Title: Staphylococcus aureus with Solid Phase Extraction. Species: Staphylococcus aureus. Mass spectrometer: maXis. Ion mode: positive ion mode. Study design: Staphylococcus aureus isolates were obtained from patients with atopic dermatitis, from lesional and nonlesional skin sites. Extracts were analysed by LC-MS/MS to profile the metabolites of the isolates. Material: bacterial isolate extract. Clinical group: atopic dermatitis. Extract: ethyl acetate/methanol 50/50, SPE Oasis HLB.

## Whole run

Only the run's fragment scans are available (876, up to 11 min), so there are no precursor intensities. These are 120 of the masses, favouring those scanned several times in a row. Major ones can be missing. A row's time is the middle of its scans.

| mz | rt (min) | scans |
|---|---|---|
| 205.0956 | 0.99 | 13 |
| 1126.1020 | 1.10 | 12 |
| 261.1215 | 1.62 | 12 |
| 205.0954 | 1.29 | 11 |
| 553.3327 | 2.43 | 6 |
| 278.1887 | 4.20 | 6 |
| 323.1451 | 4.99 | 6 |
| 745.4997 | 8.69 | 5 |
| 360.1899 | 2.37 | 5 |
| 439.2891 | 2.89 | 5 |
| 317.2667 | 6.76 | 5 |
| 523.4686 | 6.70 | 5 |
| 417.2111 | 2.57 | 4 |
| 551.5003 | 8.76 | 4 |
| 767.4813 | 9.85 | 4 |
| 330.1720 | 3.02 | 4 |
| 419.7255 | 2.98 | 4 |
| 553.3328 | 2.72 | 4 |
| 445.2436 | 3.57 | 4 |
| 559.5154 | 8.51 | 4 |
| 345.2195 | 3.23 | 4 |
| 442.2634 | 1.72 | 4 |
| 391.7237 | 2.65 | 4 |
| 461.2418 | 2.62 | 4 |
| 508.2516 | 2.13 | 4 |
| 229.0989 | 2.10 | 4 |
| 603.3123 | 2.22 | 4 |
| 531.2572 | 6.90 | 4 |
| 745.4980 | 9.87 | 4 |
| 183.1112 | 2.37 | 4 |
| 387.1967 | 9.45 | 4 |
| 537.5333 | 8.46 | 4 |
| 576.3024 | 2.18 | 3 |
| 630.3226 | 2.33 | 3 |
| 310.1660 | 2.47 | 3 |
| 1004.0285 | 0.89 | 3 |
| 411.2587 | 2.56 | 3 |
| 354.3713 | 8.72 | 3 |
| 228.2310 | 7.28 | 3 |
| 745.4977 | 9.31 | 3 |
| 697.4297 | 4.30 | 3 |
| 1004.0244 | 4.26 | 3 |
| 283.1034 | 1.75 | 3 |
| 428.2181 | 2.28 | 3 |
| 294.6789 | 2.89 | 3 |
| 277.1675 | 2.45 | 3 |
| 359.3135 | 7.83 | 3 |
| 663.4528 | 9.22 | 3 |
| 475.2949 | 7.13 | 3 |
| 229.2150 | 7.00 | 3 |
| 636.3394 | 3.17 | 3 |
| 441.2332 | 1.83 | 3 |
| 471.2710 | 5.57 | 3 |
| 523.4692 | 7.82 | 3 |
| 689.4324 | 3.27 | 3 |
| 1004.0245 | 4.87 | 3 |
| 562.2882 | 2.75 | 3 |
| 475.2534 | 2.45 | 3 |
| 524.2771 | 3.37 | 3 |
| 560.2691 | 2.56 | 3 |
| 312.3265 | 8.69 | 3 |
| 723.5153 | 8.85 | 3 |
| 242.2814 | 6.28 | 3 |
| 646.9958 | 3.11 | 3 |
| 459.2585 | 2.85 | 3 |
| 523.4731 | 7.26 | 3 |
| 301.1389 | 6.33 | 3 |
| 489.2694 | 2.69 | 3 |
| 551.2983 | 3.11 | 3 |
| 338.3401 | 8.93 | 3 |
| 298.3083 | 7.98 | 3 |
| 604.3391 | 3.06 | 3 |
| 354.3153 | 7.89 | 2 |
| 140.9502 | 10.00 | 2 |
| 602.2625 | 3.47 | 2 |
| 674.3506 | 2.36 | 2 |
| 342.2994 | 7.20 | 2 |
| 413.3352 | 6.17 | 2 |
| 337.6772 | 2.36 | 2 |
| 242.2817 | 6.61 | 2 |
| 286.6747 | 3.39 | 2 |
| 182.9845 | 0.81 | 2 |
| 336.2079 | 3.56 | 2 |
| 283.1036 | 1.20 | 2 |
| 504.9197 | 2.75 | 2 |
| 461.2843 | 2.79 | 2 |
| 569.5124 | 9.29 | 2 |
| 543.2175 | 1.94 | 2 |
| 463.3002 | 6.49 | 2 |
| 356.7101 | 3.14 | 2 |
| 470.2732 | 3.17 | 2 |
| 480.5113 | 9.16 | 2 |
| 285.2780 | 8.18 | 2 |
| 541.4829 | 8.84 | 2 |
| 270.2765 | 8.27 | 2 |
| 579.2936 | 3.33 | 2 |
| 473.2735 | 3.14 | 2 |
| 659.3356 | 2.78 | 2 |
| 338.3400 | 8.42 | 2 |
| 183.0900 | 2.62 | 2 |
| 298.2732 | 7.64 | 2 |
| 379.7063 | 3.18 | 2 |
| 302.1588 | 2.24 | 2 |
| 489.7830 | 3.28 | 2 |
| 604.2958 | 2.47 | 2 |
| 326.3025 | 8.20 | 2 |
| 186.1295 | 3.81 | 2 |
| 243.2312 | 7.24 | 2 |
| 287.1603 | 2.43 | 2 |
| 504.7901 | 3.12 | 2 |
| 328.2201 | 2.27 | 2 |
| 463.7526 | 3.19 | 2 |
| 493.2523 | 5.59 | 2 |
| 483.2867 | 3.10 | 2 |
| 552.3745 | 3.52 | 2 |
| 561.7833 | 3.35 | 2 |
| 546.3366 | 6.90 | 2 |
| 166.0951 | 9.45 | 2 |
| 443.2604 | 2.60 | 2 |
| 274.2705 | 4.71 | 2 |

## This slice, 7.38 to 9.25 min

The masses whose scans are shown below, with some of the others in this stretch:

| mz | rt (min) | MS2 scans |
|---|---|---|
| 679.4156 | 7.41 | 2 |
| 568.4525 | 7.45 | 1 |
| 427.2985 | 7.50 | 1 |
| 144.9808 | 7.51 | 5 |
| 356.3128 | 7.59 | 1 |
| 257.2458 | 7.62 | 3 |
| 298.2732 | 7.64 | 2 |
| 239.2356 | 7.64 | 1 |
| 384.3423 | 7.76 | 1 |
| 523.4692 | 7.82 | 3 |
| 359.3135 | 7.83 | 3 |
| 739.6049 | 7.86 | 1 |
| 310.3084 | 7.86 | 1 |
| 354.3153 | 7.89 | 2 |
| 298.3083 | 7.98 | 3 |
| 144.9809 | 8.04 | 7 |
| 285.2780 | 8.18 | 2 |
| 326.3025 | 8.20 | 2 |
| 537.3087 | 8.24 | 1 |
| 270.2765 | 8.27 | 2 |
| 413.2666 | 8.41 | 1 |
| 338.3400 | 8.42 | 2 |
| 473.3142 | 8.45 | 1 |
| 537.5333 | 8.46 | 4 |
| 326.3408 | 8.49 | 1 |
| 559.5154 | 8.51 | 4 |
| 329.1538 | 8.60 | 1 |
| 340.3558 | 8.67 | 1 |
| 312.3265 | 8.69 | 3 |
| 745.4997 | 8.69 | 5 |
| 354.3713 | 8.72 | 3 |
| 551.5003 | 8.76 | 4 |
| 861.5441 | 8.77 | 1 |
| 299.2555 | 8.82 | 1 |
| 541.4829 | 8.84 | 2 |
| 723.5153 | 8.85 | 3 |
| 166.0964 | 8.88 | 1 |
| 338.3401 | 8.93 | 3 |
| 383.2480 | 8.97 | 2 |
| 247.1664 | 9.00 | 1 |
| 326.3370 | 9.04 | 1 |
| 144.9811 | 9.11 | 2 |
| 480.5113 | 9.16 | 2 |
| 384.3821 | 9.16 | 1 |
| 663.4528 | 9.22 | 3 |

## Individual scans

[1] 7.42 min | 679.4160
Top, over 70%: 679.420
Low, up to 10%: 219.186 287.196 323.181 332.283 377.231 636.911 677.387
Tentatively CC(C)(C)c1cc(CCC(=O)OCC(CO)(CO)COC(=O)CCc2cc(C(C)(C)C)c(O)c(C(C)(C)C)c2)cc(C(C)(C)C)c1O (C39H60O8, [M+Na]+). Likely class: Benzene and substituted derivatives. Another ion of the same compound would help confirm this.

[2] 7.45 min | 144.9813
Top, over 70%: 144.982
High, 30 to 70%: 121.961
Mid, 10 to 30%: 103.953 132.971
Ion formula probably C2H7ClO3P+. This scan alone may not settle the call.

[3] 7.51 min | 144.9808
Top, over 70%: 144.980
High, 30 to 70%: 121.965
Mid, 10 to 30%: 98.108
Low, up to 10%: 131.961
Ion formula probably C2H7ClO3P+.

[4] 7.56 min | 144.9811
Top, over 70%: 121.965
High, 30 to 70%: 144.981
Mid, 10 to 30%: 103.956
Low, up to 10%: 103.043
The ion is C5H2N2NaS+. This scan alone may not settle the call. Much of the strong signal is not assigned to this ion.

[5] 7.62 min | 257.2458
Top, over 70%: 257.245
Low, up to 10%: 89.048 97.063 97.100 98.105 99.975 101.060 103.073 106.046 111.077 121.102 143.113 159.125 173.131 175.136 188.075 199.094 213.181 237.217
The ion is C16H33O2+. This scan alone may not settle the call.

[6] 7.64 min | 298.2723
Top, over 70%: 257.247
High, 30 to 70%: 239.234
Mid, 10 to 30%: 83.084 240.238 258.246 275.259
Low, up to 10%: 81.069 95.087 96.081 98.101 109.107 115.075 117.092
The ion is C18H36NO2+.
Assigned peaks: m/z 81.069 C6H9+; m/z 83.084 C6H11+; m/z 95.087 C7H11+; m/z 96.081 C6H10N+; m/z 115.075 C6H11O2+; m/z 117.092 C6H13O2+; m/z 239.234 C16H31O+; m/z 257.247 C16H33O2+

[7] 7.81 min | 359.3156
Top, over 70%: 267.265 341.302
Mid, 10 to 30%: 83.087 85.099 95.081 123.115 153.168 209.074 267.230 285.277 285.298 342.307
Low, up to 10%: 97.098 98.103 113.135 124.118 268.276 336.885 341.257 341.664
A weak lead: MG 18:0, C21H42O4, [M+H]+. This scan alone may not settle the call.
Assigned peaks: m/z 85.099 C6H13+; m/z 123.115 C9H15+; m/z 267.265 C18H35O+; m/z 285.277 C18H37O2+; m/z 341.302 C21H41O3+

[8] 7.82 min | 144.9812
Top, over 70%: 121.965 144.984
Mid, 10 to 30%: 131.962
Ion formula probably C5H2N2NaS+. This scan alone may not settle the call. Much of the strong signal is not assigned to this ion.

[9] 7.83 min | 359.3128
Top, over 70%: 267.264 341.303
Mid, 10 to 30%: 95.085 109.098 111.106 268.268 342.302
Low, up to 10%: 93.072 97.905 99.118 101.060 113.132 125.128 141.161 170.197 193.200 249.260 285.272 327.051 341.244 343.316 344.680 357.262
A weak lead: MG 18:0, C21H42O4, [M+H]+. This scan alone may not settle the call.
Assigned peaks: m/z 95.085 C7H11+; m/z 99.118 C7H15+; m/z 101.060 C5H9O2+; m/z 113.132 C8H17+; m/z 267.264 C18H35O+; m/z 341.303 C21H41O3+

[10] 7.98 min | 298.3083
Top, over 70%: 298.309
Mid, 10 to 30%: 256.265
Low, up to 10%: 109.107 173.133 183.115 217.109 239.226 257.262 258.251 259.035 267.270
Ion formula probably C19H40NO+.

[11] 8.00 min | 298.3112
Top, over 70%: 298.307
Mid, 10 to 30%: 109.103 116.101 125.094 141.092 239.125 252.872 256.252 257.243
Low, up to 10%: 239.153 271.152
Ion formula probably C19H40NO+. This scan alone may not settle the call. Much of the strong signal is not assigned to this ion.

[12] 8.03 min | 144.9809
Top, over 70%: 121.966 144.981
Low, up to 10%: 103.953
Ion formula probably C5H2N2NaS+. This scan alone may not settle the call. Much of the strong signal is not assigned to this ion.

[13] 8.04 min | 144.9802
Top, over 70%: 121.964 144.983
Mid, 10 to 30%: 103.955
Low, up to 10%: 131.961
Ion formula probably C2H7ClO3P+. This scan alone may not settle the call. Much of the strong signal is not assigned to this ion.

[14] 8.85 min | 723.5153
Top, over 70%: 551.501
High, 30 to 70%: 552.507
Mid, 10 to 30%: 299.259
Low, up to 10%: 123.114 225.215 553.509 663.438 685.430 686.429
Ion formula probably C38H76O10P+.
Assigned peaks: m/z 299.259 C18H35O3+; m/z 551.501 C35H67O4+

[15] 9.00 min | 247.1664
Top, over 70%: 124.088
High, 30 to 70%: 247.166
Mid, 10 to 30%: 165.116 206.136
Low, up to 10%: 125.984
Ion formula probably C12H19N6+.
Assigned peaks: m/z 124.088 C6H10N3+; m/z 247.166 precursor

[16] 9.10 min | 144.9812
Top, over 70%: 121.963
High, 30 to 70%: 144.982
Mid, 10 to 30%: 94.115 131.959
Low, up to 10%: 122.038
Ion formula probably C2H7ClO3P+. Much of the strong signal is not assigned to this ion.

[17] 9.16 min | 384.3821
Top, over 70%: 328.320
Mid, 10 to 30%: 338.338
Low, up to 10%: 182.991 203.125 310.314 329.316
Ion formula probably C24H50NO2+.
Assigned peaks: m/z 328.320 C20H42NO2+; m/z 338.338 C22H44NO+

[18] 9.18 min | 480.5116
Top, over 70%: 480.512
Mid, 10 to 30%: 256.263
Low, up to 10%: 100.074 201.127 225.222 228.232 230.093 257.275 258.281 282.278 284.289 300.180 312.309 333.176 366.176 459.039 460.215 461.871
Ion formula probably C32H66NO+. This scan alone may not settle the call.

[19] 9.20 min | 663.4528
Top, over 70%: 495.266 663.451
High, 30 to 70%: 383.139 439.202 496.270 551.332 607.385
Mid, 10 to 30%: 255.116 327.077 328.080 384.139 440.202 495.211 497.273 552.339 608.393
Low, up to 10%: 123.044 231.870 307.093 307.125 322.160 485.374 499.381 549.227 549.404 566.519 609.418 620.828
[M+H]+ of C42H63O4P. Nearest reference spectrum Tris(2,4-di-tert-butylphenyl)phosphate, CC(C)(C)c1ccc(OP(=O)(Oc2ccc(C(C)(C)C)cc2C(C)(C)C)Oc2ccc(C(C)(C)C)cc2C(C)(C)C)c(C(C)(C)C)c1; the fit is partial, so an isomer is as likely.
Assigned peaks: m/z 383.139 C22H24O4P+; m/z 439.202 C26H32O4P+; m/z 495.266 C30H40O4P+; m/z 551.332 C34H48O4P+; m/z 663.451 precursor

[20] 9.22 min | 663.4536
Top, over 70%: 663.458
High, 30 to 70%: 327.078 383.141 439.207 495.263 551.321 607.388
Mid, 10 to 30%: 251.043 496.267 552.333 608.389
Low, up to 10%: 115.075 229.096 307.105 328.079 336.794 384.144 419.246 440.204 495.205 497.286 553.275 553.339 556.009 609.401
Putatively Tris(2,4-di-tert-butylphenyl)phosphate (C42H63O4P, [M+H]+): CC(C)(C)c1ccc(OP(=O)(Oc2ccc(C(C)(C)C)cc2C(C)(C)C)Oc2ccc(C(C)(C)C)cc2C(C)(C)C)c(C(C)(C)C)c1 Isomers are not excluded.
Assigned peaks: m/z 383.141 C22H24O4P+; m/z 495.263 C30H40O4P+; m/z 607.388 C38H56O4P+; m/z 609.401 C38H58O4P+; m/z 663.458 precursor

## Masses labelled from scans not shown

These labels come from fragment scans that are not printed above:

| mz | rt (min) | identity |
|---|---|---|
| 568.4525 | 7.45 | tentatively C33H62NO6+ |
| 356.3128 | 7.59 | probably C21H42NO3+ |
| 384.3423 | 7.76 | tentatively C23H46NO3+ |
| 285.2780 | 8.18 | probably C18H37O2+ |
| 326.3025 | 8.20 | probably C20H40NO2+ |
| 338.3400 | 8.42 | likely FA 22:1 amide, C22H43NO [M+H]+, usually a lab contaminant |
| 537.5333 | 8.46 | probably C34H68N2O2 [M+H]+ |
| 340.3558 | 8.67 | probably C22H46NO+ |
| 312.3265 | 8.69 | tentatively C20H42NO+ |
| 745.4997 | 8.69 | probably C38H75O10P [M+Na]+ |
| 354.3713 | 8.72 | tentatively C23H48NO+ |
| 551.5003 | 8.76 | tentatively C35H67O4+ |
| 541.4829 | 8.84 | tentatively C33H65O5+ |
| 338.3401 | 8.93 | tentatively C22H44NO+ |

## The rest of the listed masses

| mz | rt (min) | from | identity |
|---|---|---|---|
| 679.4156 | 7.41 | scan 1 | tentatively CC(C)(C)c1cc(CCC(=O)OCC(CO)(CO)COC(=O)CCc2cc(C(C)(C)C)c(O)c(C(C)(C)C)c2)cc(C(C)(C)C)c1O, C39H60O8 [M+Na]+, usually a lab contaminant |
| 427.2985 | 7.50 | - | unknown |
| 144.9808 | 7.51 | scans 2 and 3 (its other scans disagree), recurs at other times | tentatively C2H7ClO3P+ (perhaps background, or a peak's tail) |
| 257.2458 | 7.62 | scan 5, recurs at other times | probably C16H33O2+ (perhaps background, or a peak's tail) |
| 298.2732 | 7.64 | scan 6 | C18H36NO2+ |
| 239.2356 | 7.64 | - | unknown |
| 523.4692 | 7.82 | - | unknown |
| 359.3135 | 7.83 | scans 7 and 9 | tentatively MG 18:0, C21H42O4 [M+H]+ |
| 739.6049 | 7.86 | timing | probably [2M+Na]+ of the molecule that gives 359.3135 (tentatively MG 18:0) |
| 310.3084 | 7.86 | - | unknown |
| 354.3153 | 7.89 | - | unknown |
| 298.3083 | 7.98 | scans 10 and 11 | tentatively C19H40NO+ |
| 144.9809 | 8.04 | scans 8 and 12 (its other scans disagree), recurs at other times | tentatively C5H2N2NaS+ (the spectrum may be mixed) (perhaps background, or a peak's tail) |
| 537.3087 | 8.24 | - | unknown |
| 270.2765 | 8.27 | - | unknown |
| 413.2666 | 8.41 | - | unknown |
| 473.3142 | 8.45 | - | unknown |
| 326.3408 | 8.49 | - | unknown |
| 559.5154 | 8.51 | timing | probably [M+Na]+ of the molecule that gives 537.5333 (C34H68N2O2) |
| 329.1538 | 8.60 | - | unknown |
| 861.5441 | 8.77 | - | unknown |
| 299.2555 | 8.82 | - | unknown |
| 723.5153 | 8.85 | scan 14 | tentatively C38H76O10P+ |
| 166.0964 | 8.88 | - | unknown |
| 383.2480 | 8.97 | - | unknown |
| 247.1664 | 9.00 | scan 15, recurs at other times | tentatively C12H19N6+ (perhaps background, or a peak's tail) |
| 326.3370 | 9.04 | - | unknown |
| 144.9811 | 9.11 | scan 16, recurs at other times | tentatively C2H7ClO3P+ (the spectrum may be mixed) (perhaps background, or a peak's tail) |
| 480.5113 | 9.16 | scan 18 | tentatively C32H66NO+ |
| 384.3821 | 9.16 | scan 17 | tentatively C24H50NO2+ |
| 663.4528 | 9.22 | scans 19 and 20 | putatively Tris(2,4-di-tert-butylphenyl)phosphate, C42H63O4P [M+H]+, usually a lab contaminant |

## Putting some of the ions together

- At 7.83 min, 2 masses probably come from one molecule, tentatively MG 18:0 (C21H42O4): 359.3135 [M+H]+ and 739.6049 [2M+Na]+.
- At 8.46 min, 2 masses probably come from one molecule, C34H68N2O2: 537.5333 [M+H]+ and 559.5154 [M+Na]+.